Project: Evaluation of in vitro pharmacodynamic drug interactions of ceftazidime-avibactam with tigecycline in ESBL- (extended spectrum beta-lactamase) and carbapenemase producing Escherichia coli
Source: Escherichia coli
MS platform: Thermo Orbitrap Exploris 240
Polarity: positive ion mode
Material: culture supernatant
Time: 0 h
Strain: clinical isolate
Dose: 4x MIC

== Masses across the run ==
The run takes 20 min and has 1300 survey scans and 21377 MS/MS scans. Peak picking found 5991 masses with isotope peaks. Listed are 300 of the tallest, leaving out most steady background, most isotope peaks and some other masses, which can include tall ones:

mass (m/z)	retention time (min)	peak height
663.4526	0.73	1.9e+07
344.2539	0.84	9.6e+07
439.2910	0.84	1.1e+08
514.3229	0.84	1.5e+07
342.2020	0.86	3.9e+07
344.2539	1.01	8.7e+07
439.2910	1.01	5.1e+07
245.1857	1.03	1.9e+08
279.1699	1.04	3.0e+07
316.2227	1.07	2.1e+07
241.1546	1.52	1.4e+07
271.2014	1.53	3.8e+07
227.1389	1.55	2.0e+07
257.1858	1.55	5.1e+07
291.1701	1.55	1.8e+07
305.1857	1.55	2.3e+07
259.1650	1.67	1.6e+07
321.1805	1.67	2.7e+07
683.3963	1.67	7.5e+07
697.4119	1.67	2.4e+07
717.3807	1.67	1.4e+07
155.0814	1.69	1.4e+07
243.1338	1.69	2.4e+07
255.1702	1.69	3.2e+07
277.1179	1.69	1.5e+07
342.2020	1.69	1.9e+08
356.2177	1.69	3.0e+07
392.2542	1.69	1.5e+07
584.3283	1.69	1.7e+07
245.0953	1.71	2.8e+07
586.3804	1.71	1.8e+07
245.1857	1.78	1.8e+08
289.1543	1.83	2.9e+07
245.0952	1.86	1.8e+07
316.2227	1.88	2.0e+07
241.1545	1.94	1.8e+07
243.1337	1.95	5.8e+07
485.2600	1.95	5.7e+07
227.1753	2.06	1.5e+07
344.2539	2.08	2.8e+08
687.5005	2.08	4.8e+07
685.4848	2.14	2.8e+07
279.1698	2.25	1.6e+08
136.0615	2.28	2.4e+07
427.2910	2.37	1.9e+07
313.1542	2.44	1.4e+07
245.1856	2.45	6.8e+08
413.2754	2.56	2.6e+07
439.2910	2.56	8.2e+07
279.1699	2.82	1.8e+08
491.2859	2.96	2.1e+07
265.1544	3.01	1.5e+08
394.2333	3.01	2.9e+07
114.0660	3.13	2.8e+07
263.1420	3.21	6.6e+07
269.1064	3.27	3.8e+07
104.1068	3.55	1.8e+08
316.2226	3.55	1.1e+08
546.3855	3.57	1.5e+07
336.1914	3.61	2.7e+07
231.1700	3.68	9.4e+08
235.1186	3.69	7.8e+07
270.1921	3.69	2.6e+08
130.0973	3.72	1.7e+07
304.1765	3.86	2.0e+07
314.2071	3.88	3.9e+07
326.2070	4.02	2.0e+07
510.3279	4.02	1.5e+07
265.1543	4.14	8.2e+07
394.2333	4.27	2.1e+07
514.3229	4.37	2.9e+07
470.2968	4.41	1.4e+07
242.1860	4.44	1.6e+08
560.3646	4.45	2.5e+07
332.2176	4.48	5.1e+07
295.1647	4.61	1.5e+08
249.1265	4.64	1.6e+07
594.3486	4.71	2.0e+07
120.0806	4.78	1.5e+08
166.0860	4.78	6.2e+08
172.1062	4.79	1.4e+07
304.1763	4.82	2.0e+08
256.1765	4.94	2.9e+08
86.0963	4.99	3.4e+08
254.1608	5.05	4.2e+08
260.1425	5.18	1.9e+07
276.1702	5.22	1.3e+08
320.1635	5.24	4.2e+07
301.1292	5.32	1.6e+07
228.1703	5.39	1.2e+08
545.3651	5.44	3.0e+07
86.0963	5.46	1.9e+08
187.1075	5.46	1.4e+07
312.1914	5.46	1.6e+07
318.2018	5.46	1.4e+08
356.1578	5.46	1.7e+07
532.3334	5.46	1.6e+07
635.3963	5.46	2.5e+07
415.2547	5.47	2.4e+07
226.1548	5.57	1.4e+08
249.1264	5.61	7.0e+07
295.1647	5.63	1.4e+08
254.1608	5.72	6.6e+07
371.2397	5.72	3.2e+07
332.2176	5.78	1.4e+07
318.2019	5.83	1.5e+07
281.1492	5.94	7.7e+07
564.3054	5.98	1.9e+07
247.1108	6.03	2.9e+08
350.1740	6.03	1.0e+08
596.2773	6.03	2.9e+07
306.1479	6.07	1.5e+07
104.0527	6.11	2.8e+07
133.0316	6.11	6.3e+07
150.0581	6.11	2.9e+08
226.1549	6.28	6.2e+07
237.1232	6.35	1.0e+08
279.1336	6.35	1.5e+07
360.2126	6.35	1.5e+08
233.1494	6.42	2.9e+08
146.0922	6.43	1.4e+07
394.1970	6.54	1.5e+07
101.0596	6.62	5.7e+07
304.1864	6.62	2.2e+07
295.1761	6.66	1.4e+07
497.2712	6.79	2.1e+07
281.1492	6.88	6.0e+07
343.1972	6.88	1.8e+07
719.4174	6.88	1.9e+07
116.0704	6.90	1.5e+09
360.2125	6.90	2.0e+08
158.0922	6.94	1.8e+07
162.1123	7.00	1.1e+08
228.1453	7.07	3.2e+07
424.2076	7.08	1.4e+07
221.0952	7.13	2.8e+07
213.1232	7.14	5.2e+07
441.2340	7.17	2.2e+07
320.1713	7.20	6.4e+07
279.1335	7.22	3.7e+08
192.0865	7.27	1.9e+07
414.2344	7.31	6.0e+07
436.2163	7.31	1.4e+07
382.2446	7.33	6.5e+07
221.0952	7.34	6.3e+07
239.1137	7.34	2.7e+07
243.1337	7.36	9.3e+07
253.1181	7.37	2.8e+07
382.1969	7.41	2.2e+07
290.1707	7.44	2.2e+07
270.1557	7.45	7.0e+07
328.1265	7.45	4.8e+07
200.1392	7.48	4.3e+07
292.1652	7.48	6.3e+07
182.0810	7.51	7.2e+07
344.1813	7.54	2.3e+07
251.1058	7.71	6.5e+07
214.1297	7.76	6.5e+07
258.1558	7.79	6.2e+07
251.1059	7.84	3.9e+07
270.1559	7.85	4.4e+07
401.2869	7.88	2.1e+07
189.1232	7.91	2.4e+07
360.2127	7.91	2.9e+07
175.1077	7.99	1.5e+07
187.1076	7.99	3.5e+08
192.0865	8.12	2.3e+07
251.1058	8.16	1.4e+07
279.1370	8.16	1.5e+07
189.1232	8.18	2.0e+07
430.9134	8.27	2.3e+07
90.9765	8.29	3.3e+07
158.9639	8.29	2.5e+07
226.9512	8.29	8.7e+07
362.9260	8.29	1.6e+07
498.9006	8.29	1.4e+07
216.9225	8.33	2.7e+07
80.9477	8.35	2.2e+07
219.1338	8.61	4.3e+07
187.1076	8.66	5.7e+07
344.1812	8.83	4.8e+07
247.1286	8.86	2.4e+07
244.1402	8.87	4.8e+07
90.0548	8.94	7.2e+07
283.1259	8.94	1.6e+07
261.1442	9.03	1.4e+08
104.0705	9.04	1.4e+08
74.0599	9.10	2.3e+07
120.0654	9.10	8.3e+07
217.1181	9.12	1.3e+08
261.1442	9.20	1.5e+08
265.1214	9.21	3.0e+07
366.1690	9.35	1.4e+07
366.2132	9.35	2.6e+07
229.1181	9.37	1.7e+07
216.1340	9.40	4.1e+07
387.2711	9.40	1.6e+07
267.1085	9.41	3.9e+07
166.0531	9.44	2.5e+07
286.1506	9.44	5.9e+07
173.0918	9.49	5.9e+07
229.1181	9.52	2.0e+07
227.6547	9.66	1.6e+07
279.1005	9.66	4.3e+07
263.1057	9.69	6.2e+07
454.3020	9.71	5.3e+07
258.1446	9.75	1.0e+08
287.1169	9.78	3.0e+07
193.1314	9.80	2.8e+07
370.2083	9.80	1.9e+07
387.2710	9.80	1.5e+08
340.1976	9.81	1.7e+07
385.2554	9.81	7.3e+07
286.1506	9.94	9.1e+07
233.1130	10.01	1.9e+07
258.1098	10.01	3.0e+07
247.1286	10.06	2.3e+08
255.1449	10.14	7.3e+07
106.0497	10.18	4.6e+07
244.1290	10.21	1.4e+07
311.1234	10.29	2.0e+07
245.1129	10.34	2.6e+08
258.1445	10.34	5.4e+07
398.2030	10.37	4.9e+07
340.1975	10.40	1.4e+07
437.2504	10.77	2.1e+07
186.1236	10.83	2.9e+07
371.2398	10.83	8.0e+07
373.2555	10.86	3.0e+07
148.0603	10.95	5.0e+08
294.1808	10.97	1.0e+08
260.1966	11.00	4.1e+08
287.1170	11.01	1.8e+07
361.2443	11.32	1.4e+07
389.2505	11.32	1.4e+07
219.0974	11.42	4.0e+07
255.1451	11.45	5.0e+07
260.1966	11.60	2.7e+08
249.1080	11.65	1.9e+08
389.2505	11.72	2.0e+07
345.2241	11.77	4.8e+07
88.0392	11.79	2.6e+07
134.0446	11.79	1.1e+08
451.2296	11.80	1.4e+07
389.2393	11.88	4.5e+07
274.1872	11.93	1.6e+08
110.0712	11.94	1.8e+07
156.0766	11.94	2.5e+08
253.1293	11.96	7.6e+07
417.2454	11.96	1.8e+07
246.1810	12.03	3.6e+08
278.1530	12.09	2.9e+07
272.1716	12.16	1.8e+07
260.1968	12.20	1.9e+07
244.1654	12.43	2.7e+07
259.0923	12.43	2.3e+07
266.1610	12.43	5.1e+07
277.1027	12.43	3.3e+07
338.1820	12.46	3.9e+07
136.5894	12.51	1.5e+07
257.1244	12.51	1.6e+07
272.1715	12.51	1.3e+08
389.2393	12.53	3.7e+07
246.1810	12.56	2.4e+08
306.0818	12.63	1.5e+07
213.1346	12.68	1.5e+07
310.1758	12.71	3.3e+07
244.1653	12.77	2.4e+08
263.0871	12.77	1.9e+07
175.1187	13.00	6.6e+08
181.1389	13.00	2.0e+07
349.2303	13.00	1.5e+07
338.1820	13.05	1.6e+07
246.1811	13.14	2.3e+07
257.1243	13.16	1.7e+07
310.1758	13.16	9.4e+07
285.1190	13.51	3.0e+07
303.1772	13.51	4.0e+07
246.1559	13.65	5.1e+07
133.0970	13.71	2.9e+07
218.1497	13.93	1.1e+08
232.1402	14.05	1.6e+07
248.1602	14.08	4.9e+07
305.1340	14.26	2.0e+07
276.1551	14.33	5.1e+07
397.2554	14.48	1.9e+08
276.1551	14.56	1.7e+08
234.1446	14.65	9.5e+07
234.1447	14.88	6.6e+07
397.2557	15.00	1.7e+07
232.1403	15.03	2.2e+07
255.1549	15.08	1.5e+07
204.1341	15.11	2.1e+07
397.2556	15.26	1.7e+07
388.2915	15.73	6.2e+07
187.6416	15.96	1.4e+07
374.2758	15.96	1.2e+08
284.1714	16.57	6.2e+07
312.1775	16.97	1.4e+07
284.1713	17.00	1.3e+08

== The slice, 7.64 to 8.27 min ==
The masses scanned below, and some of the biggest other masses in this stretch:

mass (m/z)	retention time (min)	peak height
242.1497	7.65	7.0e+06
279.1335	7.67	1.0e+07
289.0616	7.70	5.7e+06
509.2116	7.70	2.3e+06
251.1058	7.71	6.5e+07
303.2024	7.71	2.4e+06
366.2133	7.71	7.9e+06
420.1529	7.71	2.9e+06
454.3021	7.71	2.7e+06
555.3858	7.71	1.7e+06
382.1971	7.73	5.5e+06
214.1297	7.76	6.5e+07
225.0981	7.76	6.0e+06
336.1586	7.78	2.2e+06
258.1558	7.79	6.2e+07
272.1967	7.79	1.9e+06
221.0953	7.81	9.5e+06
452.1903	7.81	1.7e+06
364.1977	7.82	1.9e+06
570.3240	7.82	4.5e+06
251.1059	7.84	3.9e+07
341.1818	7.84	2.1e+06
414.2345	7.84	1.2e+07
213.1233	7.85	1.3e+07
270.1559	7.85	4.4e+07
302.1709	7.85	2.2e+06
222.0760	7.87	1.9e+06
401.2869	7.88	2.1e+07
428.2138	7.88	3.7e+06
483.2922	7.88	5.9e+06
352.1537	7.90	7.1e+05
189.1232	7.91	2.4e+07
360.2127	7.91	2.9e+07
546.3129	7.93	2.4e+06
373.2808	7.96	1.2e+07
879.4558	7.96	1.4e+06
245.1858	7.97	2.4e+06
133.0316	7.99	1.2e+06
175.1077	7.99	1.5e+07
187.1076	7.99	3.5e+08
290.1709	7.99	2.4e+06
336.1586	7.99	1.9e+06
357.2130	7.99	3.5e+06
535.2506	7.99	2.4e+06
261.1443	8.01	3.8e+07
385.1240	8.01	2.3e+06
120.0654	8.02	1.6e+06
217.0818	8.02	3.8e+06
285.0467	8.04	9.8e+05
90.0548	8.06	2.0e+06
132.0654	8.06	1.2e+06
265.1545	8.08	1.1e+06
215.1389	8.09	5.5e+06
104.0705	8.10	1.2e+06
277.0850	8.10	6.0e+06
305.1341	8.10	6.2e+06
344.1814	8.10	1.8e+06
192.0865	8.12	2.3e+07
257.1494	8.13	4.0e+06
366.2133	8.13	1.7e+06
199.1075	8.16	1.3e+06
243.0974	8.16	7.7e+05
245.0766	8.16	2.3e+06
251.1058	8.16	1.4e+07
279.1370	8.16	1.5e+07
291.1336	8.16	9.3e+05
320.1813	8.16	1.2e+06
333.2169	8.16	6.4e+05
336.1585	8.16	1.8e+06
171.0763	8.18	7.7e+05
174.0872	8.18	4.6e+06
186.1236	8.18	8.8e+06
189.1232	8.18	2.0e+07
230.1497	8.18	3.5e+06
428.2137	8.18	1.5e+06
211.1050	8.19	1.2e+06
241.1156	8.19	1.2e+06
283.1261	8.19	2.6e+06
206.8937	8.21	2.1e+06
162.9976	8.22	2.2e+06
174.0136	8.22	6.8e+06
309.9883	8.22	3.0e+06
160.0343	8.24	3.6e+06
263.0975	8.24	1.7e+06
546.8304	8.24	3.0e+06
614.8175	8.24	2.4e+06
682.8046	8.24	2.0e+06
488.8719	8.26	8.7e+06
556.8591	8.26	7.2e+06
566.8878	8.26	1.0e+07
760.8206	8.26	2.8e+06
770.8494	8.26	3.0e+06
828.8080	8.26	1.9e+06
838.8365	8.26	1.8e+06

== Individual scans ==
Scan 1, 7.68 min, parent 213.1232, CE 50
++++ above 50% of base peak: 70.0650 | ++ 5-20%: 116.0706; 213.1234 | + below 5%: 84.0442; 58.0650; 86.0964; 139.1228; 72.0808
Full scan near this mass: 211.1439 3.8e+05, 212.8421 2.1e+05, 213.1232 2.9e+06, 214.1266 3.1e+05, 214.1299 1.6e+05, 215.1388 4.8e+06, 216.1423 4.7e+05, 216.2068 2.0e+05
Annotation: The ion is C10H17N2O3+. Class: Carboxylic acids and derivatives.
Annotated peaks: 70.0650: C4H8N+; 116.0706: C5H10NO2+ loss of C5H7NO; 213.1234: precursor

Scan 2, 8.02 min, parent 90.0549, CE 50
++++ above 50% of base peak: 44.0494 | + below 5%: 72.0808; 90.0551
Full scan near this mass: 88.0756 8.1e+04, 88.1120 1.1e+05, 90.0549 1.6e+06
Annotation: [M+H]+ of C3H7NO2; best candidate, uncertain: Alanine, CC(N)C(=O)O. Class: Carboxylic acids and derivatives.
Annotated peaks: 44.0494: C2H6N+ loss of CH2O2; 90.0551: precursor
Candidates for C3H7NO2 [M+H]+, with the chance of each: Alanine, CC(N)C(=O)O 51%; Sarcosine, CNCC(=O)O 13%; none of these 36%

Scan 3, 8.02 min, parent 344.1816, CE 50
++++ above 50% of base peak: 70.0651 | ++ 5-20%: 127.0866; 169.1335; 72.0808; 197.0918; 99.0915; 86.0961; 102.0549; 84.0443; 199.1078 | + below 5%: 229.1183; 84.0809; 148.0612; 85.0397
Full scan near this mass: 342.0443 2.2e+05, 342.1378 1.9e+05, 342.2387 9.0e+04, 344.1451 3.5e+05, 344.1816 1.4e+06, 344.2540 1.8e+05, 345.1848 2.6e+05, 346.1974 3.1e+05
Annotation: [M+H]+ of C15H25N3O6; a weak lead is Pro-Glu-Val, CC(C)C(NC(=O)C(CCC(=O)O)NC(=O)C1CCCN1)C(=O)O or something close to it.
Annotated peaks: 70.0651: C4H8N+; 72.0808: C4H10N+; 84.0443: C4H6NO+; 86.0961: C5H12N+; 99.0915: C5H11N2+; 102.0549: C4H8NO2+; 127.0866: C6H11N2O+; 169.1335: C9H17N2O+; 197.0918: C9H13N2O3+; 199.1078: C9H15N2O3+

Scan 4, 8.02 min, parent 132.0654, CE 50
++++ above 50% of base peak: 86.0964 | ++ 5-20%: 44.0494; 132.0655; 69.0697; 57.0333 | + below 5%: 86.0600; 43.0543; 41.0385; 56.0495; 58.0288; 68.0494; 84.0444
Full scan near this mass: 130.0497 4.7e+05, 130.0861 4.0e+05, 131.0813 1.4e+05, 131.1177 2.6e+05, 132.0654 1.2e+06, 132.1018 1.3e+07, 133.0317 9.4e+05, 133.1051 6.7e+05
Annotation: The ion is C5H10NO3+. Much of the strong signal is not assigned to this ion. The spectrum may be mixed.

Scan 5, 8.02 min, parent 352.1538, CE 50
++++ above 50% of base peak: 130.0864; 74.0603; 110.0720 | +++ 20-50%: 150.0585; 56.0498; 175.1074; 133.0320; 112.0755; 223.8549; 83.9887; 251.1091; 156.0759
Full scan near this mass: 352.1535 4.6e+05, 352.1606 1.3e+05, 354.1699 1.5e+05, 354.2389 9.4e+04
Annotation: [M+H]+ of C13H25N3O6S; a weak lead is Thr-Thr-Met, CSCCC(NC(=O)C(NC(=O)C(N)C(C)O)C(C)O)C(=O)O or something close to it.
Annotated peaks: 56.0498: C3H6N+; 74.0603: C3H8NO+; 110.0720: C5H8N3+; 112.0755: C6H10NO+; 130.0864: C6H12NO2+; 133.0320: C5H9O2S+; 150.0585: C5H12NO2S+; 156.0759: C6H10N3O2+; 175.1074: C7H15N2O3+; 251.1091: C12H17N3OS+•
Candidates for C13H25N3O6S [M+H]+, with the chance of each: Thr-Thr-Met, CSCCC(NC(=O)C(NC(=O)C(N)C(C)O)C(C)O)C(=O)O 45%; none of these 55%

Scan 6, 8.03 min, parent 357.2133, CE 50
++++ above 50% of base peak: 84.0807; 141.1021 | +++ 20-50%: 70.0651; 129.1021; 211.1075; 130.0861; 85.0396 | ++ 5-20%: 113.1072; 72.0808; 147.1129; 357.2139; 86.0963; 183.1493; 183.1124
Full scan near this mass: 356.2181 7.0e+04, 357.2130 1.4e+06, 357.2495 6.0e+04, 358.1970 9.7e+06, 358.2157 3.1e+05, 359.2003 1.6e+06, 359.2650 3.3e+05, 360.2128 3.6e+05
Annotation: C16H29N4O5+; most likely C16H28N4O5 as [M+H]+. No structure assigned.
Annotated peaks: 70.0651: C4H8N+; 72.0808: C4H10N+; 84.0807: C5H10N+; 85.0396: C3H5N2O+; 86.0963: C5H12N+; 113.1072: C6H13N2+; 129.1021: C6H13N2O+; 130.0861: C6H12NO2+; 141.1021: C7H13N2O+; 147.1129: C6H15N2O2+; 183.1124: C9H15N2O2+; 183.1493: C10H19N2O+; 211.1075: C10H15N2O3+; 357.2139: precursor
Candidates for C16H28N4O5 [M+H]+, with the chance of each: PyroGlu-Val-Lys, CC(C)C(NC(=O)C1CCC(=O)N1)C(=O)NC(CCCCN)C(=O)O 26%; none of these 74%

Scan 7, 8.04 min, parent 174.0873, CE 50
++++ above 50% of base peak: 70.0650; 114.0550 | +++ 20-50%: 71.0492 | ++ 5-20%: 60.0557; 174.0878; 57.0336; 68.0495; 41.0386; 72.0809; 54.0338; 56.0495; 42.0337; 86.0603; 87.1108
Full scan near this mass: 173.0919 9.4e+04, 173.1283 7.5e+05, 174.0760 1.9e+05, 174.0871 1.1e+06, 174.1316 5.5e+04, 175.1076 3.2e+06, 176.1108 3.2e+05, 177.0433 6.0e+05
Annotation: [M+H]+ of C6H11N3O3; best candidate, uncertain: 2-oxoarginine, N=C(N)NCCCC(=O)C(=O)O.
Annotated peaks: 41.0386: C3H5+; 42.0337: C2H4N+; 54.0338: C3H4N+; 56.0495: C3H6N+; 57.0336: C3H5O+; 68.0495: C4H6N+; 70.0650: C4H8N+; 71.0492: C4H7O+; 72.0809: C4H10N+; 86.0603: C4H8NO+ loss of C2H4N2O2; 114.0550: C5H8NO2+ loss of CH4N2O; 174.0878: precursor
Candidates for C6H11N3O3 [M+H]+, with the chance of each: 2-oxoarginine, N=C(N)NCCCC(=O)C(=O)O 67%; none of these 33%

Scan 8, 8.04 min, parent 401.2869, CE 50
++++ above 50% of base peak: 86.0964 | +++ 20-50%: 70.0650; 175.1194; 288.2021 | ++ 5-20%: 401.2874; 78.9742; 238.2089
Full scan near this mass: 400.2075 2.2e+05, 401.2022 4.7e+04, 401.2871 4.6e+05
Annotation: Likely isoleucylleucylarginine, CCC(C)C(N)C(=O)NC(CC(C)C)C(=O)NC(CCCN=C(N)N)C(=O)O or a close isomer (C18H36N6O4, [M+H]+).
Annotated peaks: 70.0650: C4H8N+; 86.0964: C5H12N+; 175.1194: C6H15N4O2+; 288.2021: C12H26N5O3+; 401.2874: precursor

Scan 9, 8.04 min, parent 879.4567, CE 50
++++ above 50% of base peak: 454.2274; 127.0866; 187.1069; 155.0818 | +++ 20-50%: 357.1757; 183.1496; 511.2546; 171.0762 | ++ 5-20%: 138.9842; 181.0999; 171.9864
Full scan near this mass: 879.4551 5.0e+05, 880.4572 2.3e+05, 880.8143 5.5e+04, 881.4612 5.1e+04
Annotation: Best ion formula, uncertain: C39H63N10O13+.
Annotated peaks: 127.0866: C6H11N2O+; 155.0818: C7H11N2O2+; 171.0762: C7H11N2O3+; 183.1496: C10H19N2O+; 187.1069: C8H15N2O3+

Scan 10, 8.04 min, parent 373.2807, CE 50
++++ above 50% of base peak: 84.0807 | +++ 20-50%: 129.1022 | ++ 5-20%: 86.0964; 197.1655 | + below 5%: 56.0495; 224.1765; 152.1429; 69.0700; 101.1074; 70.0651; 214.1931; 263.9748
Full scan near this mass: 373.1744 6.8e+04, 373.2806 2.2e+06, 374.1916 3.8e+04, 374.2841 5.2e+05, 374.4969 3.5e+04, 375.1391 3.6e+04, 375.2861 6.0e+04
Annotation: [M+H]+ of C18H36N4O4; a weak lead is Leu-Lys-Leu, CC(C)CC(N)C(=O)NC(CCCCN)C(=O)NC(CC(C)C)C(=O)O or something close to it. Class: Polypeptides.
Annotated peaks: 84.0807: C5H10N+; 86.0964: C5H12N+; 129.1022: C6H13N2O+; 197.1655: C11H21N2O+

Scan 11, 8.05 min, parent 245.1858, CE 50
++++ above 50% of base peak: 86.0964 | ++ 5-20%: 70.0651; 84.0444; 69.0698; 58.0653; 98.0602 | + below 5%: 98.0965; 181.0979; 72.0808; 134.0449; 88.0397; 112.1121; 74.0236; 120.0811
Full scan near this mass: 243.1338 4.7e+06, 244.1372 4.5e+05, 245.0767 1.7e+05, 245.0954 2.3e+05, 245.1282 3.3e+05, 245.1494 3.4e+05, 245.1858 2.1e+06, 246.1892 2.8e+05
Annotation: [M+H]+ of C12H24N2O3; a weak lead is H-Leu-Ile-OH, CCC(C)C(NC(=O)C(N)CC(C)C)C(=O)O or something close to it.
Annotated peaks: 58.0653: C3H8N+; 69.0698: C5H9+; 70.0651: C4H8N+; 84.0444: C4H6NO+; 86.0964: C5H12N+; 98.0602: C5H8NO+

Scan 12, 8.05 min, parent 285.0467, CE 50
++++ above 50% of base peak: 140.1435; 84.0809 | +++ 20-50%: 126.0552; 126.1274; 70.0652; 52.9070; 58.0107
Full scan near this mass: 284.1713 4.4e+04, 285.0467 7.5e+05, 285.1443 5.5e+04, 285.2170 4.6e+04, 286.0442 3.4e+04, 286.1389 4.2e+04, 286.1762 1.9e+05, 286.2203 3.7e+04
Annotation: Low-mass fragments fit 126.0552 C6H8NO2+, 84.0809 C5H10N+, 70.0652 C4H8N+. Possible markers: 84.0809 (lysine or pipecolate immonium), 70.0652 (proline immonium). Formula: undetermined. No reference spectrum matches.

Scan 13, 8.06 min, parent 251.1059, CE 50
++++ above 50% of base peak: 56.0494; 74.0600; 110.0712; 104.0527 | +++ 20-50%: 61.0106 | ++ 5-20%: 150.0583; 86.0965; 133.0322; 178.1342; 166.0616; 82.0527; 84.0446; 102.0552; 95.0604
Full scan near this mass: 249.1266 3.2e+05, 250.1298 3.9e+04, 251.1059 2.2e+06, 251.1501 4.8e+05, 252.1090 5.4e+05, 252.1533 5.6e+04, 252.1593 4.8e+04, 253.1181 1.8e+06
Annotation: Likely Thr-Met, CSCCC(NC(=O)C(N)C(C)O)C(=O)O or a close isomer (C9H18N2O4S, [M+H]+).
Annotated peaks: 56.0494: C3H6N+; 61.0106: C2H5S+; 74.0600: C3H8NO+; 84.0446: C4H6NO+; 86.0965: C5H12N+; 95.0604: C5H7N2+; 102.0552: C4H8NO2+; 104.0527: C4H10NS+; 133.0322: C5H9O2S+; 150.0583: C5H12NO2S+

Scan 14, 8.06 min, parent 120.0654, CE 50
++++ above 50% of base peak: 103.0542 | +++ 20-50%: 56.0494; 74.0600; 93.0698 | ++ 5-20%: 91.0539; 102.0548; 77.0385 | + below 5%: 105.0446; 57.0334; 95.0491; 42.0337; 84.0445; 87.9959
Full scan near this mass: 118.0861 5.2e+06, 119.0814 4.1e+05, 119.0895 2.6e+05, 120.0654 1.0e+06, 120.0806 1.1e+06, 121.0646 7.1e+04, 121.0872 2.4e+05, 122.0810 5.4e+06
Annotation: The ion is C4H10NO3+. The spectrum may be mixed.

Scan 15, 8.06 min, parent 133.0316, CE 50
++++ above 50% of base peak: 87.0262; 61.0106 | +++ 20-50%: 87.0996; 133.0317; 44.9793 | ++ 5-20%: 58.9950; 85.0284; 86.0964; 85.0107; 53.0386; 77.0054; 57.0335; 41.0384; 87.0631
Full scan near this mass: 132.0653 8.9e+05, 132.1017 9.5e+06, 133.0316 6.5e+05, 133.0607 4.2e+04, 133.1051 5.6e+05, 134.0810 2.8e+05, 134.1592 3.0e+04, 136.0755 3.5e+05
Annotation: Precursor loses CH2O2 to 87.0262, CH4S to 85.0284. Low-mass fragments fit 85.0284 C4H5O2+, 57.0335 C3H5O+, 53.0386 C4H5+, 41.0384 C3H5+. Formula: undetermined. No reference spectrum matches.

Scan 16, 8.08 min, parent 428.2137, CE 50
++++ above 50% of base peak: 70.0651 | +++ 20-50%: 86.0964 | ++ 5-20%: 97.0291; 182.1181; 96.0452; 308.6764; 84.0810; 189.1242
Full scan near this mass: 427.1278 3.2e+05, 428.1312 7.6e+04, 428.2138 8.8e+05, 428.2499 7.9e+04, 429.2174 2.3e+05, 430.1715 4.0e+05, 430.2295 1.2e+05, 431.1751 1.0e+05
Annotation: Low-mass fragments fit 86.0964 C5H12N+, 84.0810 C5H10N+, 70.0651 C4H8N+. Possible markers: 86.0964 (leucine or isoleucine immonium), 70.0651 (proline immonium). Formula: undetermined. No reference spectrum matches.

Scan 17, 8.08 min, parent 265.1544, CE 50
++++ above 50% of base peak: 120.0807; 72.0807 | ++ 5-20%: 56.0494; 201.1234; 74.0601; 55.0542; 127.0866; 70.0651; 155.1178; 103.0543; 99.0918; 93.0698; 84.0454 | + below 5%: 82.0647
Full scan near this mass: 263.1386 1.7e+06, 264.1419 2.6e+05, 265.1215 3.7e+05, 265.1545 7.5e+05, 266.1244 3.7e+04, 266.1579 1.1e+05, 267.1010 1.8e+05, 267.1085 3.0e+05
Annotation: Likely Phenylalanylvaline, CC(C)C(NC(=O)C(N)Cc1ccccc1)C(=O)O or a close isomer (C14H20N2O3, [M+H]+). Class: Carboxylic acids and derivatives.
Annotated peaks: 55.0542: C4H7+; 56.0494: C3H6N+; 70.0651: C4H8N+; 72.0807: C4H10N+; 74.0601: C3H8NO+; 82.0647: C5H8N+; 93.0698: C7H9+; 99.0918: C5H11N2+; 103.0543: C8H7+; 120.0807: C8H10N+; 127.0866: C6H11N2O+; 155.1178: C8H15N2O+; 201.1234: C9H17N2O3+ loss of C5H4

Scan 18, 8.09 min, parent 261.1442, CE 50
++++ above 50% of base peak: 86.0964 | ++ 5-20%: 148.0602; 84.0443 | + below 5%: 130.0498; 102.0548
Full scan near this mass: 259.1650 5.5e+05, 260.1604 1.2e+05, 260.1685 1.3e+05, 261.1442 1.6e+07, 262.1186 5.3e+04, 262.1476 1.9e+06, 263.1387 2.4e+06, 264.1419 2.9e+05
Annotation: Likely Leu-Glu, CC(C)CC(N)C(=O)NC(CCC(=O)O)C(=O)O or a close isomer (C11H20N2O5, [M+H]+). Class: Carboxylic acids and derivatives.
Annotated peaks: 84.0443: C4H6NO+; 86.0964: C5H12N+; 130.0498: C5H8NO3+; 148.0602: C5H10NO4+

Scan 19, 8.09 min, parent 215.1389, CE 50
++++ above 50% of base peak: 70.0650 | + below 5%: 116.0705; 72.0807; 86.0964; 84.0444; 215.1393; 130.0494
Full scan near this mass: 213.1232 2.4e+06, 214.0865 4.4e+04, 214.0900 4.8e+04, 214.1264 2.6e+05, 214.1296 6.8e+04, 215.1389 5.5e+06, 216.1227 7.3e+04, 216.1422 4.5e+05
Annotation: Likely H-Pro-Val-OH, CC(C)C(NC(=O)C1CCCN1)C(=O)O or a close isomer (C10H18N2O3, [M+H]+). Class: Carboxylic acids and derivatives.
Annotated peaks: 70.0650: C4H8N+; 215.1393: precursor

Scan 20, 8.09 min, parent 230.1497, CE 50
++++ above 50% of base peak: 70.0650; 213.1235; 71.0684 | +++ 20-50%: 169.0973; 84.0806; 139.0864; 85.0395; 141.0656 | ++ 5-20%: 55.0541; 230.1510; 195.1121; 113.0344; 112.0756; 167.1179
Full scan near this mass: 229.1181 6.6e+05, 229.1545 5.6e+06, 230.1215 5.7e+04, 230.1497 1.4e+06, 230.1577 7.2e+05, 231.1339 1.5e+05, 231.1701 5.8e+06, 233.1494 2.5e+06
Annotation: Best ion formula, uncertain: C10H20N3O3+.
Annotated peaks: 55.0541: C4H7+; 70.0650: C4H8N+; 84.0806: C5H10N+; 85.0395: C3H5N2O+; 112.0756: C6H10NO+; 113.0344: C4H5N2O2+; 139.0864: C7H11N2O+ loss of C3H9NO2; 141.0656: C6H9N2O2+ loss of C4H11NO; 167.1179: C9H15N2O+ loss of CH5NO2; 169.0973: C8H13N2O2+ loss of C2H7NO; 195.1121: C10H15N2O2+ loss of H2O + NH3; 213.1235: C10H17N2O3+ loss of NH3; 230.1510: precursor

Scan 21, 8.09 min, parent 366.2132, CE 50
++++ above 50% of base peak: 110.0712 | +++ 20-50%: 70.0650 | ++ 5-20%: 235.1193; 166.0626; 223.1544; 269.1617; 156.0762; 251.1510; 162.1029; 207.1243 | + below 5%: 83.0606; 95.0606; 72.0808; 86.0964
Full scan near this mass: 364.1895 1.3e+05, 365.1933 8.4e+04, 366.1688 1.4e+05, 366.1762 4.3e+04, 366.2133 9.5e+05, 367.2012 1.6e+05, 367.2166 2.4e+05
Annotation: C17H28N5O4+; most likely C17H27N5O4 as [M+H]+. No structure assigned. Class: Carboxylic acids and derivatives.
Annotated peaks: 70.0650: C4H8N+; 72.0808: C4H10N+; 83.0606: C4H7N2+; 95.0606: C5H7N2+; 110.0712: C5H8N3+; 156.0762: C6H10N3O2+; 162.1029: C9H12N3+; 166.0626: C9H10O3+•; 207.1243: C10H15N4O+; 223.1544: C11H19N4O+; 235.1193: C11H15N4O2+; 251.1510: C12H19N4O2+
Candidates for C17H27N5O4 [M+H]+, with the chance of each: CC(C)CC(NC(=O)C(Cc1cnc[nH]1)NC(=O)C1CCCN1)C(=O)O 29%; CCC(C)C(NC(=O)C(Cc1cnc[nH]1)NC(=O)C1CCCN1)C(=O)O 14%; none of these 57%

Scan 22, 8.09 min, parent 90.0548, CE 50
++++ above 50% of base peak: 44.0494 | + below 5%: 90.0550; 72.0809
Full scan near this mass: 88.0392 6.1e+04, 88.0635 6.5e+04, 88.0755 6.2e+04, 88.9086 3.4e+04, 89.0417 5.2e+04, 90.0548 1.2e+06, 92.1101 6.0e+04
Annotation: [M+H]+ of C3H7NO2; best candidate, uncertain: Alanine, CC(N)C(=O)O.
Annotated peaks: 44.0494: C2H6N+ loss of CH2O2; 90.0550: precursor
Candidates for C3H7NO2 [M+H]+, with the chance of each: Alanine, CC(N)C(=O)O 51%; Sarcosine, CNCC(=O)O 13%; none of these 36%

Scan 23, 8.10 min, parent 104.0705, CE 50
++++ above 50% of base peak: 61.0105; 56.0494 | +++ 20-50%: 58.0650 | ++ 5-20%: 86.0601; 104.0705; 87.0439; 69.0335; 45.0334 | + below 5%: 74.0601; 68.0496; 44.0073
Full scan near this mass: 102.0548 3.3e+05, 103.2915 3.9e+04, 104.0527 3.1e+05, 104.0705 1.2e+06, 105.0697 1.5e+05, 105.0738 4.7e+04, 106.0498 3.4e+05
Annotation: C4H10NO2+; most likely C4H9NO2 as [M+H]+. No structure assigned.
Annotated peaks: 45.0334: C2H5O+ loss of C2H5NO; 56.0494: C3H6N+ loss of CH4O2; 58.0650: C3H8N+ loss of CH2O2; 68.0496: C4H6N+ loss of 2 H2O; 69.0335: C4H5O+ loss of H2O + NH3; 74.0601: C3H8NO+ loss of CH2O; 86.0601: C4H8NO+ loss of H2O; 87.0439: C4H7O2+ loss of NH3; 104.0705: precursor
Candidates for C4H9NO2 [M+H]+, with the chance of each: (3-aminooxetan-3-yl)methanol, NC1(CO)COC1 11%; none of these 89%

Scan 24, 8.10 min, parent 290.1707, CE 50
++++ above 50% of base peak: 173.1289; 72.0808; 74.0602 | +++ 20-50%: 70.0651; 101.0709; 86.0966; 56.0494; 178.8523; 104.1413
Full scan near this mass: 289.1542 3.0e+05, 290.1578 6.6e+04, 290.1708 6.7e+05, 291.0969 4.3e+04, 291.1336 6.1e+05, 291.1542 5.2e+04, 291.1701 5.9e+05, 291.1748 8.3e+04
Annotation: [M+H]+ of C12H23N3O5; a weak lead is Thr-Val-Ala, CC(NC(=O)C(NC(=O)C(N)C(C)O)C(C)C)C(=O)O or something close to it.
Annotated peaks: 56.0494: C3H6N+; 70.0651: C4H8N+; 72.0808: C4H10N+; 74.0602: C3H8NO+; 86.0966: C5H12N+; 101.0709: C4H9N2O+; 173.1289: C8H17N2O2+

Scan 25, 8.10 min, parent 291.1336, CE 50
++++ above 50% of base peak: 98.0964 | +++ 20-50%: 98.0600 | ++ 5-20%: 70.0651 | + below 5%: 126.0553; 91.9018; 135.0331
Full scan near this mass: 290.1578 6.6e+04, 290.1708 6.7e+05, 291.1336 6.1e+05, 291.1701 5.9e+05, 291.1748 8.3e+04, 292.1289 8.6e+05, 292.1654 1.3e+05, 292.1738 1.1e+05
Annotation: C15H19N2O4+; most likely C15H18N2O4 as [M+H]+. No structure assigned. The spectrum may be mixed.
Annotated peaks: 70.0651: C4H8N+; 98.0600: C5H8NO+; 98.0964: C6H12N+

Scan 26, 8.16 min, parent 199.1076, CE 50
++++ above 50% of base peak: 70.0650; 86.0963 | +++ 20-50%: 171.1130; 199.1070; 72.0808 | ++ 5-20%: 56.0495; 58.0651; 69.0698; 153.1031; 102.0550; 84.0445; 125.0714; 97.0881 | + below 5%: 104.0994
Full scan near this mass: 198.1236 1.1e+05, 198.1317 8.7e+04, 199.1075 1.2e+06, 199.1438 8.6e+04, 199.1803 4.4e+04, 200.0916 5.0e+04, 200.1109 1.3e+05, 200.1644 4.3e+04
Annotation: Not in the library, but it fragments like Pro-ile (CCC(C)C(NC(=O)C1CCCN1)C(=O)O) offset by -30.0470 = -C2H6. Formula C9H14N2O3, [M+H]+. Treat the relationship as a lead only.
Annotated peaks: 56.0495: C3H6N+; 69.0698: C5H9+; 70.0650: C4H8N+; 72.0808: C4H10N+; 84.0445: C4H6NO+; 86.0963: C5H12N+; 102.0550: C4H8NO2+ loss of C5H7NO; 153.1031: C8H13N2O+ loss of CH2O2; 199.1070: precursor

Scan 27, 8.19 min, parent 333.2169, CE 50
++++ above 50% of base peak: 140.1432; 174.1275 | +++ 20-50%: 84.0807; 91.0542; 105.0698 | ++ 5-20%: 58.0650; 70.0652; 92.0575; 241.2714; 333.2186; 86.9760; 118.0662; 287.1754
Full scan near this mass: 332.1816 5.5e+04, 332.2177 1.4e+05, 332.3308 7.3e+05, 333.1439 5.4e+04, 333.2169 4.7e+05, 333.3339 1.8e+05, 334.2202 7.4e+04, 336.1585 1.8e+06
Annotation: C19H29N2O3+; most likely C19H28N2O3 as [M+H]+. No structure assigned.
Annotated peaks: 58.0650: C3H8N+; 70.0652: C4H8N+; 84.0807: C5H10N+; 91.0542: C7H7+; 105.0698: C8H9+; 140.1432: C9H18N+; 174.1275: C12H16N+; 287.1754: C17H23N2O2+ loss of C2H6O; 333.2186: precursor
Candidates for C19H28N2O3 [M+H]+, with the chance of each: CCCCCN1CCCC1C(=O)NC(Cc1ccccc1)C(=O)O 10%; none of these 90%

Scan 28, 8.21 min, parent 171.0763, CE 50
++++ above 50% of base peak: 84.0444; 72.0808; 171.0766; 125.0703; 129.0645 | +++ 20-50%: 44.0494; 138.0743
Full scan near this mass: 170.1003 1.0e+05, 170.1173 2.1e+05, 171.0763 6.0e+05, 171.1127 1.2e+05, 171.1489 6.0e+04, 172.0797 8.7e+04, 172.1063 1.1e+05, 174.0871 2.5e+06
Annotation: C7H11N2O3+; most likely C7H10N2O3 as [M+H]+. No structure assigned.
Annotated peaks: 44.0494: C2H6N+; 72.0808: C4H10N+ loss of C3HNO3; 84.0444: C4H6NO+ loss of C3H5NO2; 125.0703: C6H9N2O+ loss of CH2O2; 171.0766: precursor
Candidates, with the chance of each: Aceglutamide, CC(=O)NC(CCC(N)=O)C(=O)O as [M+H-H2O]+ 18%; 2-(hydroxymethyl)-1,4-diazabicyclo[3.2.1]octane-3,7-dione, O=C1NC2CC(=O)N(C2)C1CO as [M+H]+ 5%; 5-oxo-N-(2-oxoethyl)pyrrolidine-2-carboxamide, O=CCNC(=O)C1CCC(=O)N1 as [M+H]+ 4%; none of these 73%

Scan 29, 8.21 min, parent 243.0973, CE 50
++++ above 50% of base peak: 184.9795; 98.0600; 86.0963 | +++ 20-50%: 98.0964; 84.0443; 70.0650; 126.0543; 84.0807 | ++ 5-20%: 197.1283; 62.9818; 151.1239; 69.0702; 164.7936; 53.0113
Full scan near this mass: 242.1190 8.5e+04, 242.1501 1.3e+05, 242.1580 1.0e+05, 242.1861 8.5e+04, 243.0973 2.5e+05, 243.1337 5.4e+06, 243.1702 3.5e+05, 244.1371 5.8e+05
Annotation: Low-mass fragments fit 98.0964 C6H12N+, 98.0600 C5H8NO+, 86.0963 C5H12N+, 84.0807 C5H10N+, 84.0443 C4H6NO+, 70.0650 C4H8N+, 69.0702 C5H9+. Possible markers: 86.0963 (leucine or isoleucine immonium), 84.0807 (lysine or pipecolate immonium), 84.0443 (glutamate or glutamine fragment). Formula: undetermined. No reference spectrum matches. The spectrum may be mixed.

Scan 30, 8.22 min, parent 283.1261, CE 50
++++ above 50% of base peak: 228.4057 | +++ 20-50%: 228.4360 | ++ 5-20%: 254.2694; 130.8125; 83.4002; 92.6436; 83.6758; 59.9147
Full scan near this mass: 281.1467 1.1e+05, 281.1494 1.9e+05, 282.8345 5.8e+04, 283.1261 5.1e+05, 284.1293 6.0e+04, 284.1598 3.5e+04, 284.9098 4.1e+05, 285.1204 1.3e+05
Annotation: Best ion formula, uncertain: C11H20N2NaO5+. This scan alone may not settle the call. Much of the strong signal is not assigned to this ion.

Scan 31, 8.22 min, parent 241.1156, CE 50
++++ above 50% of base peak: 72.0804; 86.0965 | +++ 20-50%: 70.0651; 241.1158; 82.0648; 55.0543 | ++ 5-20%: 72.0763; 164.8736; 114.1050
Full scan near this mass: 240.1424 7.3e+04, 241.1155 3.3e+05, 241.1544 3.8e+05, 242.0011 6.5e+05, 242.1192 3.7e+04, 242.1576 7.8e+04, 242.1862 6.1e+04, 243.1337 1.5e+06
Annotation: The ion is C9H18N2NaO4+. This ion alone may not settle the call.
Annotated peaks: 55.0543: C4H7+; 70.0651: C4H8N+; 72.0804: C4H10N+; 82.0648: C5H8N+; 86.0965: C5H12N+; 241.1158: precursor

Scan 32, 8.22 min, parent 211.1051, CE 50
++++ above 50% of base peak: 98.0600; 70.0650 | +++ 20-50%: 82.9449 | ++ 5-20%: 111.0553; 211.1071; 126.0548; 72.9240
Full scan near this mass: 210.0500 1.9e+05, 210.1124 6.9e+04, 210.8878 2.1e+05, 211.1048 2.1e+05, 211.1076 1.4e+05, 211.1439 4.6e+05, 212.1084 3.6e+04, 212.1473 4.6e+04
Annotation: C8H16N2NaO3+; most likely C8H16N2O3 as [M+Na]+. No structure assigned. This ion alone may not settle the call.
Annotated peaks: 70.0650: C4H8N+; 98.0600: C5H8NO+; 111.0553: C5H7N2O+; 126.0548: C6H8NO2+; 211.1071: precursor

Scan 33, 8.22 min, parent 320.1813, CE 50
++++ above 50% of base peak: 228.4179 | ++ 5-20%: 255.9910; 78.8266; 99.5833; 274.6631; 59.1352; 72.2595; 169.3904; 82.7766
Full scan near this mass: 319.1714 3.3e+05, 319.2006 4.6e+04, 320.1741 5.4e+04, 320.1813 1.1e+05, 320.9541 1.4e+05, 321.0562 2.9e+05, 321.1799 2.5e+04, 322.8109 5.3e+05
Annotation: Best ion formula, uncertain: C13H26N3O6+. This scan alone may not settle the call. Much of the strong signal is not assigned to this ion.

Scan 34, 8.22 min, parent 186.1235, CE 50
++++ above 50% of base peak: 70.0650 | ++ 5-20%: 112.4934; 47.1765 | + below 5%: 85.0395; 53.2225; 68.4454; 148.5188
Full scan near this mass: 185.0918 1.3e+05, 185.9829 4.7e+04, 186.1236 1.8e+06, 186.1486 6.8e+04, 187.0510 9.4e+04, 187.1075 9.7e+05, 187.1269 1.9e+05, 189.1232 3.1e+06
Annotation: C8H16N3O2+; most likely C8H15N3O2 as [M+H]+. No structure assigned.
Annotated peaks: 70.0650: C4H8N+; 85.0395: C3H5N2O+

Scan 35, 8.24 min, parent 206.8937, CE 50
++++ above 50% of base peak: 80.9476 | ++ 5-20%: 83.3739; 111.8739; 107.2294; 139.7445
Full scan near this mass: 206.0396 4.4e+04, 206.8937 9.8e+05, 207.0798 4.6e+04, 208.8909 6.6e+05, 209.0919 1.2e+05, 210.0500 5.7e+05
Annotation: Likely salt cluster ion: CHO2Cl2Na4+. This scan alone may not settle the call.

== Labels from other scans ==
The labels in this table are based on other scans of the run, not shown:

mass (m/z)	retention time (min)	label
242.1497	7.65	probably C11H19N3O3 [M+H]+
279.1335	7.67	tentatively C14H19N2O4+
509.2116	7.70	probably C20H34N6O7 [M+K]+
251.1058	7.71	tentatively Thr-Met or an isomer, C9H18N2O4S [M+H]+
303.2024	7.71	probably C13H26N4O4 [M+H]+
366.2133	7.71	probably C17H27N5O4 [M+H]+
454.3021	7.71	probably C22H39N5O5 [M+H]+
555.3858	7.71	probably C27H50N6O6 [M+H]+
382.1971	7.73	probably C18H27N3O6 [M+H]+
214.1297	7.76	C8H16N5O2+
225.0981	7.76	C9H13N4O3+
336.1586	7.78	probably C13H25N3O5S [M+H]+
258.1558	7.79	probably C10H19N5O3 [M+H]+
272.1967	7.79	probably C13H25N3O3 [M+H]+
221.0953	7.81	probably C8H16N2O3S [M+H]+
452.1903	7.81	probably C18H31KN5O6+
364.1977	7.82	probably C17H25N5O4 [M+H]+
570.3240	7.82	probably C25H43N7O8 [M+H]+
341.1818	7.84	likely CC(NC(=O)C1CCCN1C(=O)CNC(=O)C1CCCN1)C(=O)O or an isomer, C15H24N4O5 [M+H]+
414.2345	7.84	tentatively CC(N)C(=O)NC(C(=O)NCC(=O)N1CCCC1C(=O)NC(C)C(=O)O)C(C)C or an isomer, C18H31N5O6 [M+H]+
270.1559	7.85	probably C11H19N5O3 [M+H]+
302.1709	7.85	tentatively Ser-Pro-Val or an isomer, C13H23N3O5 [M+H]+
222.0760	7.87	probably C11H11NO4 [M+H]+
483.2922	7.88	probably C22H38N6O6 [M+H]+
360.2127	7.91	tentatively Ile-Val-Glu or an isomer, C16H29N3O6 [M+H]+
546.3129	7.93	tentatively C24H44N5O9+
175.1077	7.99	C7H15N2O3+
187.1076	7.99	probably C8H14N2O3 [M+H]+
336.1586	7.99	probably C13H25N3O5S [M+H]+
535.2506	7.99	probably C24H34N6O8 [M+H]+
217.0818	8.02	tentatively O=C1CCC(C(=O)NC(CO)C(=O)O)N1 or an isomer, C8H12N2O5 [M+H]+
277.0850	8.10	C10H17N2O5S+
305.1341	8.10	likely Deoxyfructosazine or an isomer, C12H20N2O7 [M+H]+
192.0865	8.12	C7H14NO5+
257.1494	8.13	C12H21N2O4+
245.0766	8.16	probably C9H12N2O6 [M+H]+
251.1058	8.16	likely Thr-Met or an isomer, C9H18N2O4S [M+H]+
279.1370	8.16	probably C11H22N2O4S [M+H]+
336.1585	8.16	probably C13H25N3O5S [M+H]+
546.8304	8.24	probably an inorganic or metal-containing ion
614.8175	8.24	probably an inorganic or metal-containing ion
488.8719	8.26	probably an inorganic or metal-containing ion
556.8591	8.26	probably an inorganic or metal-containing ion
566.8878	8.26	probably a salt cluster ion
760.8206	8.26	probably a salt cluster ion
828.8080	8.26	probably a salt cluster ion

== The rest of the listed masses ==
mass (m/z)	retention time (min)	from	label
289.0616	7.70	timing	probably [M+K]+ of the molecule that gives 251.1058 (tentatively Thr-Met or an isomer)
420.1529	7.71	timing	probably [M+K]+ of the molecule that gives 382.1971 (C18H27N3O6)
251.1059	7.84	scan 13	likely Thr-Met or an isomer, C9H18N2O4S [M+H]+
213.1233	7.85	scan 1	C10H17N2O3+
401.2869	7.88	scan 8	likely isoleucylleucylarginine or an isomer, C18H36N6O4 [M+H]+
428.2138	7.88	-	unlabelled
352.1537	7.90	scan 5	tentatively Thr-Thr-Met or an isomer, C13H25N3O6S [M+H]+
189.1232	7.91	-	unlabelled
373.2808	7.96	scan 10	tentatively Leu-Lys-Leu or an isomer, C18H36N4O4 [M+H]+
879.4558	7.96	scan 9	tentatively C39H63N10O13+
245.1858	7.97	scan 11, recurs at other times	tentatively H-Leu-Ile-OH or an isomer, C12H24N2O3 [M+H]+ (perhaps background, or a peak's tail)
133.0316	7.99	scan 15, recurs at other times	unlabelled (perhaps background, or a peak's tail)
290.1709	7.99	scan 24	tentatively Thr-Val-Ala or an isomer, C12H23N3O5 [M+H]+
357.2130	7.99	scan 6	probably C16H28N4O5 [M+H]+
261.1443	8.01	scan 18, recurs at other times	likely Leu-Glu or an isomer, C11H20N2O5 [M+H]+ (perhaps background, or a peak's tail)
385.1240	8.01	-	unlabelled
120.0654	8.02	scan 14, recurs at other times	probably C4H10NO3+ (the spectrum may be mixed) (perhaps background, or a peak's tail)
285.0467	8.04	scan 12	unlabelled
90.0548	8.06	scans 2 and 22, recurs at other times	tentatively Alanine, C3H7NO2 [M+H]+ (perhaps background, or a peak's tail)
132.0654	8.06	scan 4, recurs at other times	probably C5H10NO3+ (the spectrum may be mixed) (perhaps background, or a peak's tail)
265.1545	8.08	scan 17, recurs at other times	likely Phenylalanylvaline or an isomer, C14H20N2O3 [M+H]+ (perhaps background, or a peak's tail)
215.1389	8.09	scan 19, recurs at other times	likely H-Pro-Val-OH or an isomer, C10H18N2O3 [M+H]+ (perhaps background, or a peak's tail)
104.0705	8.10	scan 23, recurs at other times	probably C4H9NO2 [M+H]+ (perhaps background, or a peak's tail)
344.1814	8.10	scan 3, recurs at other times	tentatively Pro-Glu-Val or an isomer, C15H25N3O6 [M+H]+ (perhaps background, or a peak's tail)
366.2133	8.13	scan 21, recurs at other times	probably C17H27N5O4 [M+H]+ (perhaps background, or a peak's tail)
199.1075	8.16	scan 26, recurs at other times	probably C9H14N2O3 [M+H]+ (perhaps background, or a peak's tail)
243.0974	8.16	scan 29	unlabelled
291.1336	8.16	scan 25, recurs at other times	probably C15H18N2O4 [M+H]+ (the spectrum may be mixed) (perhaps background, or a peak's tail)
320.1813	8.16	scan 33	tentatively C13H26N3O6+ (the spectrum may be mixed)
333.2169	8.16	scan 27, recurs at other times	probably C19H28N2O3 [M+H]+ (perhaps background, or a peak's tail)
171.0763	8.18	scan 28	probably C7H10N2O3 [M+H]+
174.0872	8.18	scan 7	tentatively 2-oxoarginine, C6H11N3O3 [M+H]+
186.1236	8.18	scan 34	probably C8H15N3O2 [M+H]+
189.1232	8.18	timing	probably [M+H]+ of the molecule that gives 211.1050 (C8H16N2O3)
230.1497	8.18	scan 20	tentatively C10H20N3O3+
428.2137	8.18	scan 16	unlabelled
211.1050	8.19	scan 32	probably C8H16N2O3 [M+Na]+
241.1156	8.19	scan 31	probably C9H18N2NaO4+
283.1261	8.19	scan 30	tentatively C11H20N2NaO5+ (the spectrum may be mixed)
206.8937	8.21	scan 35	probably a salt cluster ion
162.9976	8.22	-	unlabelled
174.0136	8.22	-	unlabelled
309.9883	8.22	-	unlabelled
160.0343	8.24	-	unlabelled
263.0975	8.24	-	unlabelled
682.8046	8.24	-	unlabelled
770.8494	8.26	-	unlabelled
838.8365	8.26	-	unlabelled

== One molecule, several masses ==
- At 7.71 min, 2 masses probably come from one molecule, tentatively Thr-Met or an isomer (C9H18N2O4S): 251.1058 [M+H]+ and 289.0616 [M+K]+.
- At 7.73 min, 2 masses probably come from one molecule, C18H27N3O6: 382.1971 [M+H]+ and 420.1529 [M+K]+.
- At 8.19 min, 2 masses probably come from one molecule, C8H16N2O3: 211.1050 [M+Na]+ and 189.1232 [M+H]+.